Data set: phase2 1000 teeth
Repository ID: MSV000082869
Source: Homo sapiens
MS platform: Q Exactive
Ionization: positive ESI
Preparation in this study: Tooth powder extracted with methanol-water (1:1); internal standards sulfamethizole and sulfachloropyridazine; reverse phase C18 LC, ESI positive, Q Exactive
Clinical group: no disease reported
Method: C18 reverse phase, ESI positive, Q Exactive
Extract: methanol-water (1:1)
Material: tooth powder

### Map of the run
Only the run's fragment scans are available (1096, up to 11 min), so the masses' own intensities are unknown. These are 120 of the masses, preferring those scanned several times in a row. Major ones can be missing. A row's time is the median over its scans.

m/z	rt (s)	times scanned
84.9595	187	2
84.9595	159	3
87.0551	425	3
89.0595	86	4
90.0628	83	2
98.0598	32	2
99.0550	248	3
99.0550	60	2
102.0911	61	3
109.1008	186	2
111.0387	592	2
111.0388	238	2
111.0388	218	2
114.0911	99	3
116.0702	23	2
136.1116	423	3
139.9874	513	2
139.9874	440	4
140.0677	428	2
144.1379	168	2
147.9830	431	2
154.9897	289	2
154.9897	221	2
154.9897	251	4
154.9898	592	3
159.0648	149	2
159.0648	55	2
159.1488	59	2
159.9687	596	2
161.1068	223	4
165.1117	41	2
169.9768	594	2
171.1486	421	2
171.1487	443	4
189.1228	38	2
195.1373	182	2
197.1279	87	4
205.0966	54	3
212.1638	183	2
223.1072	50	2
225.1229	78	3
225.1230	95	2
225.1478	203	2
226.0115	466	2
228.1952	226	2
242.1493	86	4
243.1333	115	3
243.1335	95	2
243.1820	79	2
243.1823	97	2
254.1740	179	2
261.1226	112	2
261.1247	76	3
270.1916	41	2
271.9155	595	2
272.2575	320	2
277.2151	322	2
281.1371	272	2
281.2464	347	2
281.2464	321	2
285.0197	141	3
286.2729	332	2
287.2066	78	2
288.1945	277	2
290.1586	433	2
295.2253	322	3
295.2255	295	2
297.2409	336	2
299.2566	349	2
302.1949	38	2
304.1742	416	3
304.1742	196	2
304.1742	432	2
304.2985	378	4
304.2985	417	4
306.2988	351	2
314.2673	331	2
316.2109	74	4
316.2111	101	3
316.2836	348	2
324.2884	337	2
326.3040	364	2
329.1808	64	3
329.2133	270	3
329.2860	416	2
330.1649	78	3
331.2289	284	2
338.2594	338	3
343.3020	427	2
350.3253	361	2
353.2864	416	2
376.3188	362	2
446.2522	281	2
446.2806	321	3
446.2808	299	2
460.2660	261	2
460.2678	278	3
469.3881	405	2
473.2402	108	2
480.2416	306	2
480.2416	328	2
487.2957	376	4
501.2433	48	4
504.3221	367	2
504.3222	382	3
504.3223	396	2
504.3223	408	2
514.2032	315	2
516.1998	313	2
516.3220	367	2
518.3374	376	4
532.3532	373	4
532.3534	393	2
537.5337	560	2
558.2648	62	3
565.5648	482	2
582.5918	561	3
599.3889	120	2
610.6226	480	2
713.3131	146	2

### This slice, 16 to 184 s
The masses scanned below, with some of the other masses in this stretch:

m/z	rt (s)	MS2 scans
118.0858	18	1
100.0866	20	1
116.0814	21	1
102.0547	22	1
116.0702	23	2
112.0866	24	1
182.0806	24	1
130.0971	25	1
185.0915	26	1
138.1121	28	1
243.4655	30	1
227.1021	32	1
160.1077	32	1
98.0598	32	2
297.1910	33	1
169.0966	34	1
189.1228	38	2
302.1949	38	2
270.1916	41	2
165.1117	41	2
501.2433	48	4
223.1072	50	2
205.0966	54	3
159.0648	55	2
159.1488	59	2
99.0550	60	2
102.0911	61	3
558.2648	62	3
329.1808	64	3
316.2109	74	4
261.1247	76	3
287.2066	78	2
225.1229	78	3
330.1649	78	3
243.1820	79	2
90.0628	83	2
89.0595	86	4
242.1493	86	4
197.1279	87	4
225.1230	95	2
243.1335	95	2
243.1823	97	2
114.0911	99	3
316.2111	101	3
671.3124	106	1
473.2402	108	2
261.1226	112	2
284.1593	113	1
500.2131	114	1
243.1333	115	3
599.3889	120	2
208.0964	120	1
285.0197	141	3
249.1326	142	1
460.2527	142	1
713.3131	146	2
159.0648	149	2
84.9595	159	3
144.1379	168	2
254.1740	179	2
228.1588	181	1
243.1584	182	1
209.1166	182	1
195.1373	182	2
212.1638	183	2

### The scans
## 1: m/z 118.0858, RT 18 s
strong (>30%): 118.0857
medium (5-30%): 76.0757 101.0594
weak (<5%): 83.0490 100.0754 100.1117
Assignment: Composition C5H12NO2+; not identified further. Confidence 1.00.
Assigned peaks: 76.0757 C3H10NO+ (loss of C2H2O); 83.0490 C5H7O+ (loss of H2O + NH3); 100.0754 C5H10NO+ (loss of H2O); 101.0594 C5H9O2+ (loss of NH3); 118.0857 C5H12NO2+ precursor

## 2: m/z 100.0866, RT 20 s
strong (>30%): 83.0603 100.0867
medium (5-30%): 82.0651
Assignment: Ion C4H10N3+, likely [M+H]+ of C4H9N3; structure open. Confidence 0.92.
Assigned peaks: 83.0603 C4H7N2+ (loss of NH3); 100.0867 C4H10N3+ precursor

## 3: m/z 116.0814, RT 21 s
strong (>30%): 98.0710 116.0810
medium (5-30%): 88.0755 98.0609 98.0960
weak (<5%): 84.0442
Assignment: Ion C4H10N3O+, likely [M+H]+ of C4H9N3O; structure open. Confidence 0.93.
Candidates for C4H9N3O [M+H]+, with the chance of each: 9% 2-amino-1,4,5,6-tetrahydropyrimidin-6-ol, NC1=NCCC(O)N1; 3% 2-amino-1-methyl-4,5-dihydroimidazol-4-ol, CN1CC(O)N=C1N; 88% other
Assigned peaks: 98.0710 C4H8N3+ (loss of H2O); 116.0810 C4H10N3O+ precursor

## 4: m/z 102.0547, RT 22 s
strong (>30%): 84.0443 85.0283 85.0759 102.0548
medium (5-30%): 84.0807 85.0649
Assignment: Ion C4H8NO2+, likely [M+H]+ of C4H7NO2; structure open. Confidence 0.92.
Candidates, with the chance of each: 8% 4-aminobut-2-enoic acid, NCC=CC(=O)O as [M+H]+; 6% .gamma.-Amino-.beta.-hydroxybutyric acid, NCC(O)CC(=O)O as [M+H-H2O]+; 4% 2-aminocyclopropane-1-carboxylic acid, NC1CC1C(=O)O as [M+H]+; 82% other
Assigned peaks: 84.0443 C4H6NO+ (loss of H2O); 85.0283 C4H5O2+ (loss of NH3); 102.0548 C4H8NO2+ precursor

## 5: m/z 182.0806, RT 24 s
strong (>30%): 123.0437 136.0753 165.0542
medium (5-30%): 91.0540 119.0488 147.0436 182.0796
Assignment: [M+H]+ of Tyrosine (C9H11NO3); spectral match. NC(Cc1ccc(O)cc1)C(=O)O. Class: Organic acids and derivatives > Carboxylic acids and derivatives.
Assigned peaks: 91.0540 C7H7+ (loss of C2H5NO3); 119.0488 C8H7O+ (loss of CH5NO2); 123.0437 C7H7O2+ (loss of C2H5NO); 136.0753 C8H10NO+ (loss of CH2O2); 147.0436 C9H7O2+ (loss of H2O + NH3); 165.0542 C9H9O3+ (loss of NH3); 182.0796 C9H12NO3+ precursor

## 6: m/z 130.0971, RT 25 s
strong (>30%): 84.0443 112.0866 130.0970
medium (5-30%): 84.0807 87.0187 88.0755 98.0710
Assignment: Composition C5H12N3O+; not identified further. Confidence 1.00.
Candidates for C5H11N3O [M+H]+, with the chance of each: 6% 2-hydroxypyrrolidine-1-carboximidamide, N=C(N)N1CCCC1O; 5% 4-guanidinobutanal, N=C(N)NCCCC=O; 89% other
Assigned peaks: 84.0443 C4H6NO+ (loss of CH6N2); 88.0755 C4H10NO+ (loss of CH2N2); 98.0710 C4H8N3+ (loss of CH4O); 112.0866 C5H10N3+ (loss of H2O); 130.0970 C5H12N3O+ precursor

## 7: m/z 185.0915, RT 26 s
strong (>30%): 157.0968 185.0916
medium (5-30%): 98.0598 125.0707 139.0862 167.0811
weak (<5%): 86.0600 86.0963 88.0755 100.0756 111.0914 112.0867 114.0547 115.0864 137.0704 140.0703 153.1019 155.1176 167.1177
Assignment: Composition C8H13N2O3+; not identified further. Confidence 0.99.
Assigned peaks: 86.0600 C4H8NO+ (loss of C4H5NO2); 86.0963 C5H12N+ (loss of C3HNO3); 88.0755 C4H10NO+ (loss of C4H3NO2); 98.0598 C5H8NO+ (loss of C3H5NO2); 100.0756 C5H10NO+ (loss of C3H3NO2); 111.0914 C6H11N2+ (loss of C2H2O3); 114.0547 C5H8NO2+ (loss of C3H5NO); 115.0864 C5H11N2O+ (loss of C3H2O2); 125.0707 C6H9N2O+ (loss of C2H4O2); 137.0704 C7H9N2O+ (loss of CH4O2); 139.0862 C7H11N2O+ (loss of CH2O2); 140.0703 C7H10NO2+ (loss of CH3NO); 157.0968 C7H13N2O2+ (loss of CO); 167.0811 C8H11N2O2+ (loss of H2O); 185.0916 C8H13N2O3+ precursor

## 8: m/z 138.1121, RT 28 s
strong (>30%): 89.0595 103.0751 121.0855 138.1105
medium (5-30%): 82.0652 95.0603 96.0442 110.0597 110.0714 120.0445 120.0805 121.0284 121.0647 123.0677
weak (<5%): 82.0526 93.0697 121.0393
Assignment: Ion C5H16NO3+, likely [M+NH4]+ of C5H12O3; structure open. Confidence 0.95.
Candidates for C5H12O3 [M+NH4]+, with the chance of each: 42% 2-(2-Methoxyethoxy)ethanol, COCCOCCO; 58% other
Assigned peaks: 89.0595 C4H9O2+; 103.0751 C5H11O2+ (loss of H2O + NH3); 121.0855 C5H13O3+ (loss of NH3)

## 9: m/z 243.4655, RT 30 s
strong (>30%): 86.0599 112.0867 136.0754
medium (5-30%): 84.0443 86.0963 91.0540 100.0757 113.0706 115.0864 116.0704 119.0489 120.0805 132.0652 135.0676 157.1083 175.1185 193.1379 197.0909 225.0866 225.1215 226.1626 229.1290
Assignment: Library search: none. Formula: undetermined.

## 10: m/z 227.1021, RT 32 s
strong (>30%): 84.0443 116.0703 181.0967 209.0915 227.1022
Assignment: [M+H]+ of C10H14N2O4. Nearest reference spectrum PyroGlu-Pro, C1CC(=O)NC1C(=O)N1CCCC1C(=O)O; the fit is partial, so an isomer is as likely. Class: Carboxylic acids and derivatives.
Assigned peaks: 84.0443 C4H6NO+; 116.0703 C5H10NO2+; 181.0967 C9H13N2O2+ (loss of CH2O2); 209.0915 C10H13N2O3+ (loss of H2O); 227.1022 C10H15N2O4+ precursor

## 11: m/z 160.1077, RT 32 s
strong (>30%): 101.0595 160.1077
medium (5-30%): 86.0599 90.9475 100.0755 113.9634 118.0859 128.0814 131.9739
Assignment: Ion C6H14N3O2+, likely [M+H]+ of C6H13N3O2; structure open. Confidence 1.00. Likely class: Carboxylic acids and derivatives.
Candidates for C6H13N3O2 [M+H]+, with the chance of each: 38% Guanidinobutyric acid methyl ester, COC(=O)CCCNC(=N)N; 7% delta-guanidinovaleric acid, N=C(N)NCCCCC(=O)O; 55% other
Assigned peaks: 86.0599 C4H8NO+ (loss of C2H6N2O); 100.0755 C5H10NO+ (loss of CH4N2O); 101.0595 C5H9O2+ (loss of CH5N3); 118.0859 C5H12NO2+ (loss of CH2N2); 128.0814 C5H10N3O+ (loss of CH4O); 160.1077 C6H14N3O2+ precursor

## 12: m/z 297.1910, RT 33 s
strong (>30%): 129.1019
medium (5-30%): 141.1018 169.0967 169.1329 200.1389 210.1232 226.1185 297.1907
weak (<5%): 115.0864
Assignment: Best ion formula, uncertain: C14H25N4O3+. Confidence 0.86. Likely class: Carboxylic acids and derivatives.
Candidates for C14H24N4O3 [M+H]+, with the chance of each: 9% CC1NC(=O)C(CCCCN)NC(=O)C2CCCN2C1=O; 5% CC1NC(=O)C2CCCN2C(=O)C(CCCN)N(C)C1=O (in silico); 4% CC1NC(=O)C2CCCN2C(=O)C(CCCCN)NC1=O (in silico); 82% other
Assigned peaks: 115.0864 C5H11N2O+; 129.1019 C6H13N2O+; 141.1018 C7H13N2O+; 169.0967 C8H13N2O2+; 169.1329 C9H17N2O+; 200.1389 C9H18N3O2+ (loss of C5H7NO); 210.1232 C10H16N3O2+ (loss of C4H9NO); 226.1185 C10H16N3O3+ (loss of C4H9N); 297.1907 C14H25N4O3+ precursor

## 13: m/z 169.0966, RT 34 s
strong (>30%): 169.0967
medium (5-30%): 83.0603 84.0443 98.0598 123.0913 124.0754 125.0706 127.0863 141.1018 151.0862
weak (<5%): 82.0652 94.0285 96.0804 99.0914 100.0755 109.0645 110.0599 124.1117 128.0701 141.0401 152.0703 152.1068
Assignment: Composition C8H13N2O2+; not identified further. Confidence 0.99.
Assigned peaks: 82.0652 C5H8N+ (loss of C3H5NO2); 83.0603 C4H7N2+ (loss of C4H6O2); 84.0443 C4H6NO+ (loss of C4H7NO); 94.0285 C5H4NO+ (loss of C3H9NO); 96.0804 C6H10N+ (loss of C2H3NO2); 98.0598 C5H8NO+ (loss of C3H5NO); 99.0914 C5H11N2+ (loss of C3H2O2); 100.0755 C5H10NO+ (loss of C3H3NO); 109.0645 C7H9O+ (loss of CH4N2O); 110.0599 C6H8NO+ (loss of C2H5NO); 123.0913 C7H11N2+ (loss of CH2O2); 124.0754 C7H10NO+ (loss of CH3NO); 125.0706 C6H9N2O+ (loss of C2H4O); 127.0863 C6H11N2O+ (loss of C2H2O); 128.0701 C6H10NO2+ (loss of C2H3N); 141.1018 C7H13N2O+ (loss of CO); 151.0862 C8H11N2O+ (loss of H2O); 152.0703 C8H10NO2+ (loss of NH3); 169.0967 C8H13N2O2+ precursor

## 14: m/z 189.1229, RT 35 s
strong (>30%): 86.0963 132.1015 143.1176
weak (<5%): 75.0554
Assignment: Ion C8H17N2O3+, likely [M+H]+ of C8H16N2O3; structure open. Confidence 0.98. Likely class: Carboxylic acids and derivatives.
Candidates for C8H16N2O3 [M+H]+, with the chance of each: 16% Gly-Ile, CCC(C)C(NC(=O)CN)C(=O)O; 12% Gly-Leu, CC(C)CC(NC(=O)CN)C(=O)O; 72% other
Assigned peaks: 75.0554 C2H7N2O+; 86.0963 C5H12N+; 132.1015 C6H14NO2+ (loss of C2H3NO); 143.1176 C7H15N2O+ (loss of CH2O2)

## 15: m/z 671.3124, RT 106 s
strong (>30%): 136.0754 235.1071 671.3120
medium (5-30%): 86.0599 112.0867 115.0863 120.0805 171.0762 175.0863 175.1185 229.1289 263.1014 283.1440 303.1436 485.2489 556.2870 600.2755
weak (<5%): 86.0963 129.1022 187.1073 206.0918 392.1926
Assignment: Ion C31H43N8O9+, likely [M+H]+ of C31H42N8O9; structure open. Confidence 0.99. Likely class: Polypeptides.
Candidates for C31H42N8O9 [M+H]+, with the chance of each: 20% CC(NC(=O)C(CCCNC(=N)N)NC(=O)C(Cc1ccc(O)cc1)NC(=O)C(Cc1ccccc1)NC(=O)C(N)CC(=O)O)C(=O)O (in silico); 80% other
Assigned peaks: 86.0599 C4H8NO+; 86.0963 C5H12N+; 112.0867 C5H10N3+; 115.0863 C5H11N2O+; 120.0805 C8H10N+; 129.1022 C6H13N2O+; 136.0754 C8H10NO+; 171.0762 C7H11N2O3+; 175.0863 C10H11N2O+; 175.1185 C6H15N4O2+; 187.1073 C8H15N2O3+; 206.0918 C10H12N3O2+; 229.1289 C9H17N4O3+; 235.1071 C12H15N2O3+; 263.1014 C13H15N2O4+; 283.1440 C17H19N2O2+; 392.1926 C18H26N5O5+; 556.2870 C27H38N7O6+; 600.2755 C28H38N7O8+ (loss of C3H5NO); 671.3120 C31H43N8O9+ precursor

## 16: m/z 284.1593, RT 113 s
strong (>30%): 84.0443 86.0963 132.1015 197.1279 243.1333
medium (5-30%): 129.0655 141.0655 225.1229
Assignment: Best ion formula, uncertain: C13H22N3O4+. This ion alone may not settle the call. Confidence 0.81.
Assigned peaks: 84.0443 C4H6NO+; 86.0963 C5H12N+; 129.0655 C5H9N2O2+; 132.1015 C6H14NO2+; 141.0655 C6H9N2O2+; 197.1279 C10H17N2O2+ (loss of C3H5NO2); 225.1229 C11H17N2O3+ (loss of C2H5NO); 243.1333 C11H19N2O4+ (loss of C2H3N)

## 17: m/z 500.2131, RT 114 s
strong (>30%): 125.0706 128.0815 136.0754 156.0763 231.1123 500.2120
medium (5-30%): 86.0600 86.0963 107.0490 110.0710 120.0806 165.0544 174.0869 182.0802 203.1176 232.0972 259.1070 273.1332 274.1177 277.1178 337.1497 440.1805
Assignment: Ion C24H30N5O7+, likely [M+H]+ of C24H29N5O7; structure open. Confidence 0.92.
Candidates for C24H29N5O7 [M+H]+, with the chance of each: 15% NC(N)=NCCCC(=O)C(=O)NC(Cc1ccc(O)cc1)C(=O)NC(Cc1ccc(O)cc1)C(=O)O (in silico); 85% other
Assigned peaks: 86.0600 C4H8NO+; 86.0963 C5H12N+; 107.0490 C7H7O+; 110.0710 C5H8N3+; 120.0806 C8H10N+; 125.0706 C6H9N2O+; 128.0815 C5H10N3O+; 136.0754 C8H10NO+; 156.0763 C6H10N3O2+; 165.0544 C9H9O3+; 174.0869 C6H12N3O3+; 182.0802 C9H12NO3+; 203.1176 C12H15N2O+; 231.1123 C13H15N2O2+; 232.0972 C13H14NO3+; 259.1070 C14H15N2O3+; 274.1177 C14H16N3O3+; 277.1178 C14H17N2O4+; 337.1497 C15H21N4O5+; 440.1805 C23H26N3O6+ (loss of CH4N2O); 500.2120 C24H30N5O7+ precursor

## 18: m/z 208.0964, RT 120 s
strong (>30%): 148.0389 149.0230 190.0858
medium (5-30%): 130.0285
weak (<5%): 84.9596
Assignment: Ion C11H14NO3+, likely [M+H]+ of C11H13NO3; structure open. Confidence 0.98. Likely class: Benzene and substituted derivatives.
Candidates for C11H13NO3 [M+H]+, with the chance of each: 45% 2-(propylcarbamoyl)benzoic acid, CCCNC(=O)c1ccccc1C(=O)O; 55% other
Assigned peaks: 148.0389 C8H6NO2+ (loss of C3H8O); 149.0230 C8H5O3+ (loss of C3H9N); 190.0858 C11H12NO2+ (loss of H2O)

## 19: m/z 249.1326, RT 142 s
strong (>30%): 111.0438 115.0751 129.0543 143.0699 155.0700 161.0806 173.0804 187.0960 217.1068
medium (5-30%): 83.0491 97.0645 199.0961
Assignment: Ion C11H21O6+, likely [M+H]+ of C11H20O6; structure open. Confidence 0.99.
Candidates for C11H20O6 [M+H]+, with the chance of each: 13% 6-O-[2-(2-hydroxyethoxy)ethyl] 1-O-methyl hexanedioate, COC(=O)CCCCC(=O)OCCOCCO (in silico); 4% O=C(O)CCCCCC(=O)OCCOCCO (in silico); 83% other
Assigned peaks: 83.0491 C5H7O+; 97.0645 C6H9O+; 111.0438 C6H7O2+; 115.0751 C6H11O2+; 129.0543 C6H9O3+; 143.0699 C7H11O3+; 155.0700 C8H11O3+; 161.0806 C7H13O4+ (loss of C4H8O2); 173.0804 C8H13O4+ (loss of C3H8O2); 187.0960 C9H15O4+ (loss of C2H6O2); 199.0961 C10H15O4+; 217.1068 C10H17O5+ (loss of CH4O)

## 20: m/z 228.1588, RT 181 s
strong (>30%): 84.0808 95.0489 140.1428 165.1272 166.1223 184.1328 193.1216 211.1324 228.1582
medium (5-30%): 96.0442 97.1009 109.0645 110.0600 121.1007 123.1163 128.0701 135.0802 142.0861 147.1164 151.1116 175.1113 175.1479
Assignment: Composition C12H22NO3+; not identified further. Confidence 1.00.
Assigned peaks: 95.0489 C6H7O+; 97.1009 C7H13+; 109.0645 C7H9O+; 121.1007 C9H13+; 123.1163 C9H15+; 135.0802 C9H11O+; 147.1164 C11H15+; 151.1116 C10H15O+ (loss of C2H7NO2); 165.1272 C11H17O+ (loss of CH5NO2); 166.1223 C10H16NO+ (loss of C2H6O2); 175.1113 C12H15O+ (loss of 2 H2O + NH3); 184.1328 C10H18NO2+ (loss of C2H4O); 193.1216 C12H17O2+ (loss of H2O + NH3); 211.1324 C12H19O3+ (loss of NH3); 228.1582 C12H22NO3+ precursor

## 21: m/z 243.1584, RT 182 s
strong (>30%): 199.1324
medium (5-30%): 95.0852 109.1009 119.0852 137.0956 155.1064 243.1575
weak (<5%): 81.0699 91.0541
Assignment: Composition C13H23O4+; not identified further. Confidence 0.98.
Candidates for C13H22O4 [M+H]+, with the chance of each: 26% ethenyl 8-(1,3-dioxolan-2-yl)octanoate, C=COC(=O)CCCCCCCC1OCCO1; 7% C=COCCOC(=O)CCCCCCCC=O (in silico); 4% O=C1CCCCCCC=COCCOCCO1 (in silico); 63% other
Assigned peaks: 81.0699 C6H9+; 91.0541 C7H7+; 95.0852 C7H11+; 109.1009 C8H13+; 119.0852 C9H11+; 137.0956 C9H13O+; 155.1064 C9H15O2+ (loss of C4H8O2); 199.1324 C11H19O3+ (loss of C2H4O); 243.1575 C13H23O4+ precursor

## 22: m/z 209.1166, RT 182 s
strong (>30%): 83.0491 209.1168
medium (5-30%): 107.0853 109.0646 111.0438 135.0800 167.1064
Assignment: Composition C12H17O3+; not identified further. Confidence 0.99.
Assigned peaks: 83.0491 C5H7O+; 107.0853 C8H11+; 109.0646 C7H9O+; 111.0438 C6H7O2+ (loss of C6H10O); 135.0800 C9H11O+ (loss of C3H6O2); 167.1064 C10H15O2+ (loss of C2H2O); 209.1168 C12H17O3+ precursor

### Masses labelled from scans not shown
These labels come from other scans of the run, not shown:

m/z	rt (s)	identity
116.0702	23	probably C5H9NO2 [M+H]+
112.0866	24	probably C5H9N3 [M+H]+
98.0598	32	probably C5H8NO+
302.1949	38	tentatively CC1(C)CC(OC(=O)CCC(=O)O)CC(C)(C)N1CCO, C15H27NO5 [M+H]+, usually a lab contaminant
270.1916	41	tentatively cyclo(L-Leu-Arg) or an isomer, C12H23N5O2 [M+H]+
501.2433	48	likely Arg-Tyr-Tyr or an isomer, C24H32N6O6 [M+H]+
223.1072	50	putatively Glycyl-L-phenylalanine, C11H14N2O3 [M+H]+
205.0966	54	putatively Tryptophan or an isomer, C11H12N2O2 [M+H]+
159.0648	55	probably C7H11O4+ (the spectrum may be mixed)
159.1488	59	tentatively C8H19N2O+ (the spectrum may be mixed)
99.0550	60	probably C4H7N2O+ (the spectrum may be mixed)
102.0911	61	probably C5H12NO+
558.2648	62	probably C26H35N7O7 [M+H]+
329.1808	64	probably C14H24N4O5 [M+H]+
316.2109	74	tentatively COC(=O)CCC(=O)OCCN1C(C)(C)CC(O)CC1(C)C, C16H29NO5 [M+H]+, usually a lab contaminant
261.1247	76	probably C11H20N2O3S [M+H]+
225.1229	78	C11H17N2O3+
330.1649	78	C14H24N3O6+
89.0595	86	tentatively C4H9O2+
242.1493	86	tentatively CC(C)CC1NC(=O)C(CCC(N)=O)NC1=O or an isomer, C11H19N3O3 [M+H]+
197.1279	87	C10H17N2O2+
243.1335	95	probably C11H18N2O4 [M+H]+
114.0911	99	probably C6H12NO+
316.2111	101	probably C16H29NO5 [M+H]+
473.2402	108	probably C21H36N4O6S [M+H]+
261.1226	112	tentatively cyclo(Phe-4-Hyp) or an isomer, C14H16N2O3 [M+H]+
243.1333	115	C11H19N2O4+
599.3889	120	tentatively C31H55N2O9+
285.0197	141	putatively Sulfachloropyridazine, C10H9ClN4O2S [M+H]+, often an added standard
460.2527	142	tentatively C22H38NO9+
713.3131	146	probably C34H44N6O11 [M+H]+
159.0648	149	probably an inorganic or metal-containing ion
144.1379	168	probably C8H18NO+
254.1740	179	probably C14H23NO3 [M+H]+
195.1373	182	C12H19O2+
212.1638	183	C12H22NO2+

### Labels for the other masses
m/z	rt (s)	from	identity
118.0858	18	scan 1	C5H12NO2+
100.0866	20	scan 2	probably C4H9N3 [M+H]+
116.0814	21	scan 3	probably C4H9N3O [M+H]+
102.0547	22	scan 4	probably C4H7NO2 [M+H]+
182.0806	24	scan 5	putatively Tyrosine, C9H11NO3 [M+H]+
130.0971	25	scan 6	C5H12N3O+
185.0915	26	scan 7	C8H13N2O3+
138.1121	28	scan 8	probably C5H12O3 [M+NH4]+
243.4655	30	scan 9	unassigned
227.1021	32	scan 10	tentatively PyroGlu-Pro or an isomer, C10H14N2O4 [M+H]+
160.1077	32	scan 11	probably C6H13N3O2 [M+H]+
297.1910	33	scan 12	tentatively C14H25N4O3+
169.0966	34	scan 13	C8H13N2O2+
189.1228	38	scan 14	probably C8H16N2O3 [M+H]+
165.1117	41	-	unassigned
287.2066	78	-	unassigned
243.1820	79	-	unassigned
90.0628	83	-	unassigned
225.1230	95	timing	probably [M+H-H2O]+ of the molecule that gives 243.1335 (C11H18N2O4)
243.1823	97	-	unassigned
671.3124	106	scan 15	probably C31H42N8O9 [M+H]+
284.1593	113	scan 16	tentatively C13H22N3O4+
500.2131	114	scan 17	probably C24H29N5O7 [M+H]+
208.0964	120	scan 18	probably C11H13NO3 [M+H]+
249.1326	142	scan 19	probably C11H20O6 [M+H]+
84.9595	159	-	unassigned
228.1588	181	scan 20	C12H22NO3+
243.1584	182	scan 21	C13H23O4+
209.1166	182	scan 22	C12H17O3+

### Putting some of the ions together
- At 95 s, 2 masses probably come from one molecule, C11H18N2O4: 243.1335 [M+H]+ and 225.1230 [M+H-H2O]+.